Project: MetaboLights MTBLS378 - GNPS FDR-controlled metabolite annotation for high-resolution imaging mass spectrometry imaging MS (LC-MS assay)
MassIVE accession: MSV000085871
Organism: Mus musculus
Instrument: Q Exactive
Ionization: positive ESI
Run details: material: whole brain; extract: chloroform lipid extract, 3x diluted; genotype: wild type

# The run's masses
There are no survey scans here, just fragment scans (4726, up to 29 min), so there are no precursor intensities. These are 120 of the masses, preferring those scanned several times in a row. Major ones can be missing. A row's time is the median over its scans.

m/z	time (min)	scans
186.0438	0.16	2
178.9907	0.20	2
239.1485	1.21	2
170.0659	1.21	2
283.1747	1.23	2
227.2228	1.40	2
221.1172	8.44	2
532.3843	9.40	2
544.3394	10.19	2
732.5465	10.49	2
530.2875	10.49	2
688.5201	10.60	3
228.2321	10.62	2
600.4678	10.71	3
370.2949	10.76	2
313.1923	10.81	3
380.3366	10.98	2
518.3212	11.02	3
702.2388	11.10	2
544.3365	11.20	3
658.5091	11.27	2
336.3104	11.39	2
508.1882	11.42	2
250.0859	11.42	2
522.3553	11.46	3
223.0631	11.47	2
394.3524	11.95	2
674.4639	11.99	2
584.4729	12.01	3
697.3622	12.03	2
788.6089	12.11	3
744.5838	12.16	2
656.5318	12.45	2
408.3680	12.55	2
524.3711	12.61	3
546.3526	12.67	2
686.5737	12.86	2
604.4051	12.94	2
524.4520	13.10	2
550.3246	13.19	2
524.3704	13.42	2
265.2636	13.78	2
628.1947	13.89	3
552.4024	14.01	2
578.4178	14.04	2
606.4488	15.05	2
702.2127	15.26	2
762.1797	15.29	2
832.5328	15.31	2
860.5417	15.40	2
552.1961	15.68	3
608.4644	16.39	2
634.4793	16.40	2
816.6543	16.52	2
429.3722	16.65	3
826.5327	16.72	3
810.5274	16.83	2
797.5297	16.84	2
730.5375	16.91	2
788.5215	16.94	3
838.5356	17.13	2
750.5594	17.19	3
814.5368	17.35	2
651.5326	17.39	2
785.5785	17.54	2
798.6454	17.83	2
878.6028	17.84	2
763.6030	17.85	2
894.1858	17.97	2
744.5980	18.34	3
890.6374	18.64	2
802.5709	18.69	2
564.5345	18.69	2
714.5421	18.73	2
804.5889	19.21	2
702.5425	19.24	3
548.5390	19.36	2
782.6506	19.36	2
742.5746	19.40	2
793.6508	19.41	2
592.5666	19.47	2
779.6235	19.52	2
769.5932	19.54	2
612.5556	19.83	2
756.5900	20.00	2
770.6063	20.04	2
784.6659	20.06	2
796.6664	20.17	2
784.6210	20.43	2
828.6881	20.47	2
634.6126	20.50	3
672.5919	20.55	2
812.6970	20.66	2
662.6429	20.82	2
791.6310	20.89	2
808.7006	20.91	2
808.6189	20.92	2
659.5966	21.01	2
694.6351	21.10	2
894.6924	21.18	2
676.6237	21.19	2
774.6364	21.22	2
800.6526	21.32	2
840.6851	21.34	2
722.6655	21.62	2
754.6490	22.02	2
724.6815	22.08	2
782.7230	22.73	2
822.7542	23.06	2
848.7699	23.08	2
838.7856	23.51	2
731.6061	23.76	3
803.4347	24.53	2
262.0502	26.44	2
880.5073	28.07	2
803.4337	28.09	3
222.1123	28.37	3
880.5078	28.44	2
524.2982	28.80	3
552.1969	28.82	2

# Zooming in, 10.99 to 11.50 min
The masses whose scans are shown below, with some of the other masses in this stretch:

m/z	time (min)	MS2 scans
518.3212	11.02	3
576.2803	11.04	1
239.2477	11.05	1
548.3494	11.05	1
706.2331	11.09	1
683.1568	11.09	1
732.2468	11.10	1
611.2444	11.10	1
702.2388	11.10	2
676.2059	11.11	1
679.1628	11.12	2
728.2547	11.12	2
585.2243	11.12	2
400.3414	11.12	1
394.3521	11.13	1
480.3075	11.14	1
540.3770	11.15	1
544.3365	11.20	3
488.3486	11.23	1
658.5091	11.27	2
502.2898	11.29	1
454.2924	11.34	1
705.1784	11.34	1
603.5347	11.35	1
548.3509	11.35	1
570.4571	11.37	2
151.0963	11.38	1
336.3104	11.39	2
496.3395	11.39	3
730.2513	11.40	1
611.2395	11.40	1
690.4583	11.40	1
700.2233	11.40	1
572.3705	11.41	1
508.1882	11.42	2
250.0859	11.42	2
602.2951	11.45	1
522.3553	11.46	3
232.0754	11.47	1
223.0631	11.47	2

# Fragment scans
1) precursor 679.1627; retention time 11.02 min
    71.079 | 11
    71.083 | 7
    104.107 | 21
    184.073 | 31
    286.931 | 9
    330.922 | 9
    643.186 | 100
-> Neutral losses: HCl to 643.186. Fragments with one fitting formula: 104.107 C5H14NO+. Often a marker: 104.107 (choline); isomers are possible.

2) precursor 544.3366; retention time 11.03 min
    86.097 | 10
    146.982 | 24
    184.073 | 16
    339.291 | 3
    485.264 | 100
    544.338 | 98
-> Likely formula C26H52NO7P ([M+Na]+, ion C26H52NNaO7P+). Estimated probability 0.94. Likely class: Glycerophospholipids.

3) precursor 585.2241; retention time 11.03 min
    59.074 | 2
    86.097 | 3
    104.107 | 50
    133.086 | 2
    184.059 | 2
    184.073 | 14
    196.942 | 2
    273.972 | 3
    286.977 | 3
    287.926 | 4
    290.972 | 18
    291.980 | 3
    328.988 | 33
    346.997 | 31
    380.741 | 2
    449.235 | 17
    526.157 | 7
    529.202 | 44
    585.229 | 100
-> Fragments with one fitting formula: 104.107 C5H14NO+, 86.097 C5H12N+. Often a marker: 104.107 (choline); isomers are possible.

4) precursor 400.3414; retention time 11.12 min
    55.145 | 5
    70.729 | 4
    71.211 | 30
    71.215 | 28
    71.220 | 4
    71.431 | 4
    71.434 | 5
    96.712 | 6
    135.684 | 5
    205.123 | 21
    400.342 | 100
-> Best ion formula, uncertain: C23H46NO4+. A better scan would help confirm this.

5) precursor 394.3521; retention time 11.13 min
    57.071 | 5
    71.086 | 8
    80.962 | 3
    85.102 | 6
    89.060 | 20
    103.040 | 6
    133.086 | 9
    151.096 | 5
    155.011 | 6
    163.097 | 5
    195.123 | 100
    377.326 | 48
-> Likely formula C21H44O5 ([M+NH4]+, ion C21H48NO5+). Estimated probability 0.93. Likely class: Organooxygen compounds.
Structure candidates for C21H44O5 [M+NH4]+, most likely first:
2-[2-[2-(2-tridecoxyethoxy)ethoxy]ethoxy]ethanol, CCCCCCCCCCCCCOCCOCCOCCOCCO, p=0.13
2-[2-[2-[2-(11-methyldodecoxy)ethoxy]ethoxy]ethoxy]ethanol, CC(C)CCCCCCCCCCOCCOCCOCCOCCO, p=0.03
none of these, p=0.84

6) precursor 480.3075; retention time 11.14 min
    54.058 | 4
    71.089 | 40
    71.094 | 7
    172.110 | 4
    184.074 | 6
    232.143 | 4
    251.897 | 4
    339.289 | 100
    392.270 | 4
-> Neutral losses: C2H8NO4P to 339.289. Best ion formula, uncertain: C23H47NO7P+. Estimated probability 0.80. Likely class: Glycerophospholipids.

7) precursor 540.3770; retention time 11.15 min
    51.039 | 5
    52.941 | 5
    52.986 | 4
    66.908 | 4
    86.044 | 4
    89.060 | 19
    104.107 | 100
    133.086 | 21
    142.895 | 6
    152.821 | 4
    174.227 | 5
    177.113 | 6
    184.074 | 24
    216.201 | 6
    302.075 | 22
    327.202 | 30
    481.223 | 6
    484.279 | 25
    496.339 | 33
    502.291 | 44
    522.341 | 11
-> Fragments with one fitting formula: 133.086 C6H13O3+, 104.107 C5H14NO+, 89.060 C4H9O2+. Often a marker: 133.086 (polyethylene glycol unit), 104.107 (choline), 89.060 (polyethylene glycol unit); isomers are possible.

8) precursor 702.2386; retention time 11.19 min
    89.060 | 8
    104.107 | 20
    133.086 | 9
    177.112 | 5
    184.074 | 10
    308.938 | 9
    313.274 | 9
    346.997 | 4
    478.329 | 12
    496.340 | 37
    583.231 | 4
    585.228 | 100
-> Fragments with one fitting formula: 133.086 C6H13O3+, 104.107 C5H14NO+, 89.060 C4H9O2+. Often a marker: 104.107 (choline); isomers are possible.

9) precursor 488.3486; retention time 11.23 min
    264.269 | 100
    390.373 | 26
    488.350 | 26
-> Neutral losses: H3PO4 to 390.373. Probably CerP 26:1;O2, C26H52NO6P, as [M+H-H2O]+. Estimated probability 0.87.

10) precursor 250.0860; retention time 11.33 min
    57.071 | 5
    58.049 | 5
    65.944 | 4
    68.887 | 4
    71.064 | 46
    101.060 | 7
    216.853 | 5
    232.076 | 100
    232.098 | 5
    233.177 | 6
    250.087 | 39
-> Ion formula C16H12NO2+; adduct and structure open. Estimated probability 0.99.

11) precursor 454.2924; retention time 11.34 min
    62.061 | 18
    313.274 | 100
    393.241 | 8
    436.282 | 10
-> LPE 16:0, C21H44NO7P, [M+H]+; lysophosphatidylethanolamine by its class-specific fragments.

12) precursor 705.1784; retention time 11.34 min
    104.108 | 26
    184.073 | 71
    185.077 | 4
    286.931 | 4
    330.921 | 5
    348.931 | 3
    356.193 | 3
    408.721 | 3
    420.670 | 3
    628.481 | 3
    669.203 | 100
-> Neutral losses: HCl to 669.203. Fragments with one fitting formula: 104.108 C5H14NO+. Often a marker: 104.108 (choline); isomers are possible.

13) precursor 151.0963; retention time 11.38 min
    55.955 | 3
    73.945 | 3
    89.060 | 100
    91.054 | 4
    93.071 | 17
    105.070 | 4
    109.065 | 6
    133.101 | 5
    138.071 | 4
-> [M+H]+ of C6H14O4; a weak lead is Triethylene glycol, OCCOCCOCCO or something close to it. Estimated probability 0.52. Likely class: Organooxygen compounds.
Structure candidates for C6H14O4 [M+H]+, most likely first:
Triethylene glycol, OCCOCCOCCO, p=0.44
none of these, p=0.56

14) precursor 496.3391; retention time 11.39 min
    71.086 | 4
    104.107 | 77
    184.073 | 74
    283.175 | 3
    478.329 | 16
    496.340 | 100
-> [M+H]+ of LPC 16:0, C24H50NO7P (rule-based lipid annotation).

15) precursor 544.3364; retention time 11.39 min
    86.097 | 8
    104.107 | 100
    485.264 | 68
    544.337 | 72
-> Likely formula C26H52NO7P ([M+Na]+, ion C26H52NNaO7P+). Estimated probability 0.98. Likely class: Glycerophospholipids.

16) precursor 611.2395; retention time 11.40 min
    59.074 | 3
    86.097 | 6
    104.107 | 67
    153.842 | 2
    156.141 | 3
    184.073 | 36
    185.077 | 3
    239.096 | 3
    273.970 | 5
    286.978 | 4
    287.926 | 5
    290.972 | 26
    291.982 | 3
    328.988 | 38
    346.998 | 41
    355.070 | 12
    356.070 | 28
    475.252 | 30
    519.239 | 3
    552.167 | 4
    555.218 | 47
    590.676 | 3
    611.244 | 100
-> Fragments with one fitting formula: 104.107 C5H14NO+, 86.097 C5H12N+. Often a marker: 104.107 (choline); isomers are possible.

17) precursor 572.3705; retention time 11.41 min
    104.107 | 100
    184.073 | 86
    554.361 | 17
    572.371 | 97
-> Level 3: LPC 22:4 | C30H54NO7P | [M+H]+.

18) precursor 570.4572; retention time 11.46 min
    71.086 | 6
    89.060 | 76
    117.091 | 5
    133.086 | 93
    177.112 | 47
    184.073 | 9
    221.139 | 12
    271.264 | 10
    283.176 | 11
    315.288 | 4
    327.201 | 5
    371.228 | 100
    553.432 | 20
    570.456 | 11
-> Likely formula C29H60O9 ([M+NH4]+, ion C29H64NO9+). Estimated probability 0.93.
Structure candidates for C29H60O9 [M+NH4]+, most likely first:
CCCCCCCCCCCC(C)OCCOCCOCCOCCOCCOCCOCCOCCO, p=0.23
CCCCCCCCCCCCCOCCOCCOCCOCCOCCOCCOCCOCCO, p=0.06
CCCCCCC(CCCCCC)OCCOCCOCCOCCOCCOCCOCCOCCO (in silico), p=0.03
none of these, p=0.68

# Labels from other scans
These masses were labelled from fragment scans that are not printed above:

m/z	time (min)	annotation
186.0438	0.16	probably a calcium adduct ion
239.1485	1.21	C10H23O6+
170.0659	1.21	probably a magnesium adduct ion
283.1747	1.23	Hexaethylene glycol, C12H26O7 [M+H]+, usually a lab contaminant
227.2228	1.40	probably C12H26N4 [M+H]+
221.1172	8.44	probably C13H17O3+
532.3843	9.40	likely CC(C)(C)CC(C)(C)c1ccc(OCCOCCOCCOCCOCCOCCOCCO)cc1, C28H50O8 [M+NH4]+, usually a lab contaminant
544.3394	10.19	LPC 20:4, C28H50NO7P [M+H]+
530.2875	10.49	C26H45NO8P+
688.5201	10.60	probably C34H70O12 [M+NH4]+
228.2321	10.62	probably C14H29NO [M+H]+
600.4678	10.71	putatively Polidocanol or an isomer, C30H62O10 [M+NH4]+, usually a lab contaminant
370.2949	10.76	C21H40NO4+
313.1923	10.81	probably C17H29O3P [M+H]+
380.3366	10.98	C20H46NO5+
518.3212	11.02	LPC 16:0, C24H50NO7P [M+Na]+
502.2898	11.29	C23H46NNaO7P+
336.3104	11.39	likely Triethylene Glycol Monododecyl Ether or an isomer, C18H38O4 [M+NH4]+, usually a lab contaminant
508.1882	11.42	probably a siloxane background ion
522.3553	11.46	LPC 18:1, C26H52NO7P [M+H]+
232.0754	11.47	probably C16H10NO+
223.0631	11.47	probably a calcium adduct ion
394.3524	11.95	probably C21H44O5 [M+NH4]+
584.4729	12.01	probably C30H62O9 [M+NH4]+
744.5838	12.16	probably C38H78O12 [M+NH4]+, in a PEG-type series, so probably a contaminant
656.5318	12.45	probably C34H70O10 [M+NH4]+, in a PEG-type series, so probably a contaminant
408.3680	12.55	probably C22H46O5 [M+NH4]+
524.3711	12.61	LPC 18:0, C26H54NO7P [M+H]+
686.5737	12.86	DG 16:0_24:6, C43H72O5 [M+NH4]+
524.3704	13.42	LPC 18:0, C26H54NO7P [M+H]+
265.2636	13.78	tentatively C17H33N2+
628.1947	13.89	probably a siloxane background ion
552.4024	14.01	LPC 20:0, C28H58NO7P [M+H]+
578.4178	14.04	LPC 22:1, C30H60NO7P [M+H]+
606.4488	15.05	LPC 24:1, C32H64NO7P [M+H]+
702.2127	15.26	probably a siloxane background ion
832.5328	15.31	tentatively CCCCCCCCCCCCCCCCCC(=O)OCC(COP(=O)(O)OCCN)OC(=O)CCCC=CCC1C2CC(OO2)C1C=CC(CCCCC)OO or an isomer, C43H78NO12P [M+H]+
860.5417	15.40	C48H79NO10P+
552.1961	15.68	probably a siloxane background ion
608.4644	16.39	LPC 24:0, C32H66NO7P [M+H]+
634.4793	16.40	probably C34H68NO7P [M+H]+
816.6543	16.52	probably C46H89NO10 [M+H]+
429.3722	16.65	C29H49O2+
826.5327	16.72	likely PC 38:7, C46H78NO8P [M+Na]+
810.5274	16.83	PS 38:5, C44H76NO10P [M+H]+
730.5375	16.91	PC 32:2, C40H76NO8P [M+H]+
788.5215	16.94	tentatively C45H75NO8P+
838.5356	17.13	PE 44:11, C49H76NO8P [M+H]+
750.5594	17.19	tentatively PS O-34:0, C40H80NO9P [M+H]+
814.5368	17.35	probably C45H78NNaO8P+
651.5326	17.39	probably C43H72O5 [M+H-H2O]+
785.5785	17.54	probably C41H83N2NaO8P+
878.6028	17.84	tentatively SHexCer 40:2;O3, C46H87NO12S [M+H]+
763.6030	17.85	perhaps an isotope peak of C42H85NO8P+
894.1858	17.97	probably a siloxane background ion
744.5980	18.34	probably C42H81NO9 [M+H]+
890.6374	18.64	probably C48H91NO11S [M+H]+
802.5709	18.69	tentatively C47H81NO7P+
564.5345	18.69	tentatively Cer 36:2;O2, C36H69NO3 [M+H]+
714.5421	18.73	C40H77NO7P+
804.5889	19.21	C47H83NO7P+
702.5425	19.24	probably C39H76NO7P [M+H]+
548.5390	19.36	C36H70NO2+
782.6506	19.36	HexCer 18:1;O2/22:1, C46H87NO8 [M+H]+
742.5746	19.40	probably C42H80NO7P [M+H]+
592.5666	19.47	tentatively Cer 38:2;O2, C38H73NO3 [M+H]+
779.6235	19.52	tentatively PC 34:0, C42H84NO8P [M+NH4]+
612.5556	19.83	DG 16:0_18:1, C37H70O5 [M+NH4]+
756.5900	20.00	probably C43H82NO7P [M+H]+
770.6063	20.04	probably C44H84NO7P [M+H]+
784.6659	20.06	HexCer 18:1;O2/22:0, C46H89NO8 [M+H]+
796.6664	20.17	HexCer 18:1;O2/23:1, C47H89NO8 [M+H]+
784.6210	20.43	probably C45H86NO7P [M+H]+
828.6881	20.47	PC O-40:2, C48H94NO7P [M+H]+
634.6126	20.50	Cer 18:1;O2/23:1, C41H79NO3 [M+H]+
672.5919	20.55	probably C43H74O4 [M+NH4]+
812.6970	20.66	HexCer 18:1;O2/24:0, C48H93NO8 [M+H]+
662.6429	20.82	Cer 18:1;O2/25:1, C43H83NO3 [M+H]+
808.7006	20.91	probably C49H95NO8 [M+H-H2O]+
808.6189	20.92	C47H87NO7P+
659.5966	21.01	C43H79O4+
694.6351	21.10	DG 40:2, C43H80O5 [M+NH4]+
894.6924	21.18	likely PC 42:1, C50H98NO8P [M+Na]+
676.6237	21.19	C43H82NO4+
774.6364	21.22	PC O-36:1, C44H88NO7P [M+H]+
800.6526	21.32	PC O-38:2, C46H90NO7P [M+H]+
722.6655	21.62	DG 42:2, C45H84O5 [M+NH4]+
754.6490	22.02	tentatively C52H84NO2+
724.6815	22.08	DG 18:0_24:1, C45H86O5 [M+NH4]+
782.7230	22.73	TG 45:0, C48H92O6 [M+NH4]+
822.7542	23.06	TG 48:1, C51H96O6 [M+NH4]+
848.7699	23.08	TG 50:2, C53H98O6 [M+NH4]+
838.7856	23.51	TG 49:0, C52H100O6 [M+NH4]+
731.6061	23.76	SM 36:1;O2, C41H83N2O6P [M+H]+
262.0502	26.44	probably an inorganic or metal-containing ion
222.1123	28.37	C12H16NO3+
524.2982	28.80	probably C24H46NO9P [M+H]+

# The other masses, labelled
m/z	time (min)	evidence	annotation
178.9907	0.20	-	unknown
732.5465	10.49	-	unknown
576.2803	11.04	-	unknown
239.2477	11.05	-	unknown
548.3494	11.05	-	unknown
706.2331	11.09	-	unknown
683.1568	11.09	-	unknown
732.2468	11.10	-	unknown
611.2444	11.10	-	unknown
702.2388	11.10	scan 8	unknown
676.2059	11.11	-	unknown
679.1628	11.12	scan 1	unknown
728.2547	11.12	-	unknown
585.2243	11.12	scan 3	unknown
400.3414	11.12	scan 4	tentatively C23H46NO4+
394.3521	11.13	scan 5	probably C21H44O5 [M+NH4]+
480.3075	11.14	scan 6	tentatively C23H47NO7P+
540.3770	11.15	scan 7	unknown
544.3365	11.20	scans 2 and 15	probably C26H52NO7P [M+Na]+
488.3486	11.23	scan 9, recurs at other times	likely CerP 26:1;O2, C26H52NO6P [M+H-H2O]+, often an added standard (perhaps background, or a peak's tail)
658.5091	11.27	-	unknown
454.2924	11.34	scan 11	LPE 16:0, C21H44NO7P [M+H]+
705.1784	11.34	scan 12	unknown
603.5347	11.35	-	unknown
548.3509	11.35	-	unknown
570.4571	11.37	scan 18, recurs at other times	probably C29H60O9 [M+NH4]+ (perhaps background, or a peak's tail)
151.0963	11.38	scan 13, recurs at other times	tentatively Triethylene glycol or an isomer, C6H14O4 [M+H]+, usually a lab contaminant (perhaps background, or a peak's tail)
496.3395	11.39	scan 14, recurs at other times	LPC 16:0, C24H50NO7P [M+H]+ (perhaps background, or a peak's tail)
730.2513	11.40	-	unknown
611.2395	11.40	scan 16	unknown
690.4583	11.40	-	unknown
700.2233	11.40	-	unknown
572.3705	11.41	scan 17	LPC 22:4, C30H54NO7P [M+H]+
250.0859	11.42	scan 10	C16H12NO2+
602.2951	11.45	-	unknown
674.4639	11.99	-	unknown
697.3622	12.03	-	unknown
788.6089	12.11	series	probably an ethoxylated polymer, one of a series with steps of C2H4O
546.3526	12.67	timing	probably [M+Na]+ of the molecule that gives 524.3711 (LPC 18:0)
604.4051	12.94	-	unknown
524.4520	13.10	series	probably an ethoxylated polymer, one of a series with steps of C2H4O
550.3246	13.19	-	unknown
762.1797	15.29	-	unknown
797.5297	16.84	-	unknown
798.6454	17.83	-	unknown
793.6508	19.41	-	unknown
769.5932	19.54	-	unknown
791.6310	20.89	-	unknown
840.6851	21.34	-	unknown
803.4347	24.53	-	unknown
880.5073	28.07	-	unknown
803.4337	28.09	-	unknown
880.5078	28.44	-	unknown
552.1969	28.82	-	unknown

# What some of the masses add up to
- At 12.61 min, 2 masses probably come from one molecule, LPC 18:0 (C26H54NO7P): 524.3711 [M+H]+ and 546.3526 [M+Na]+.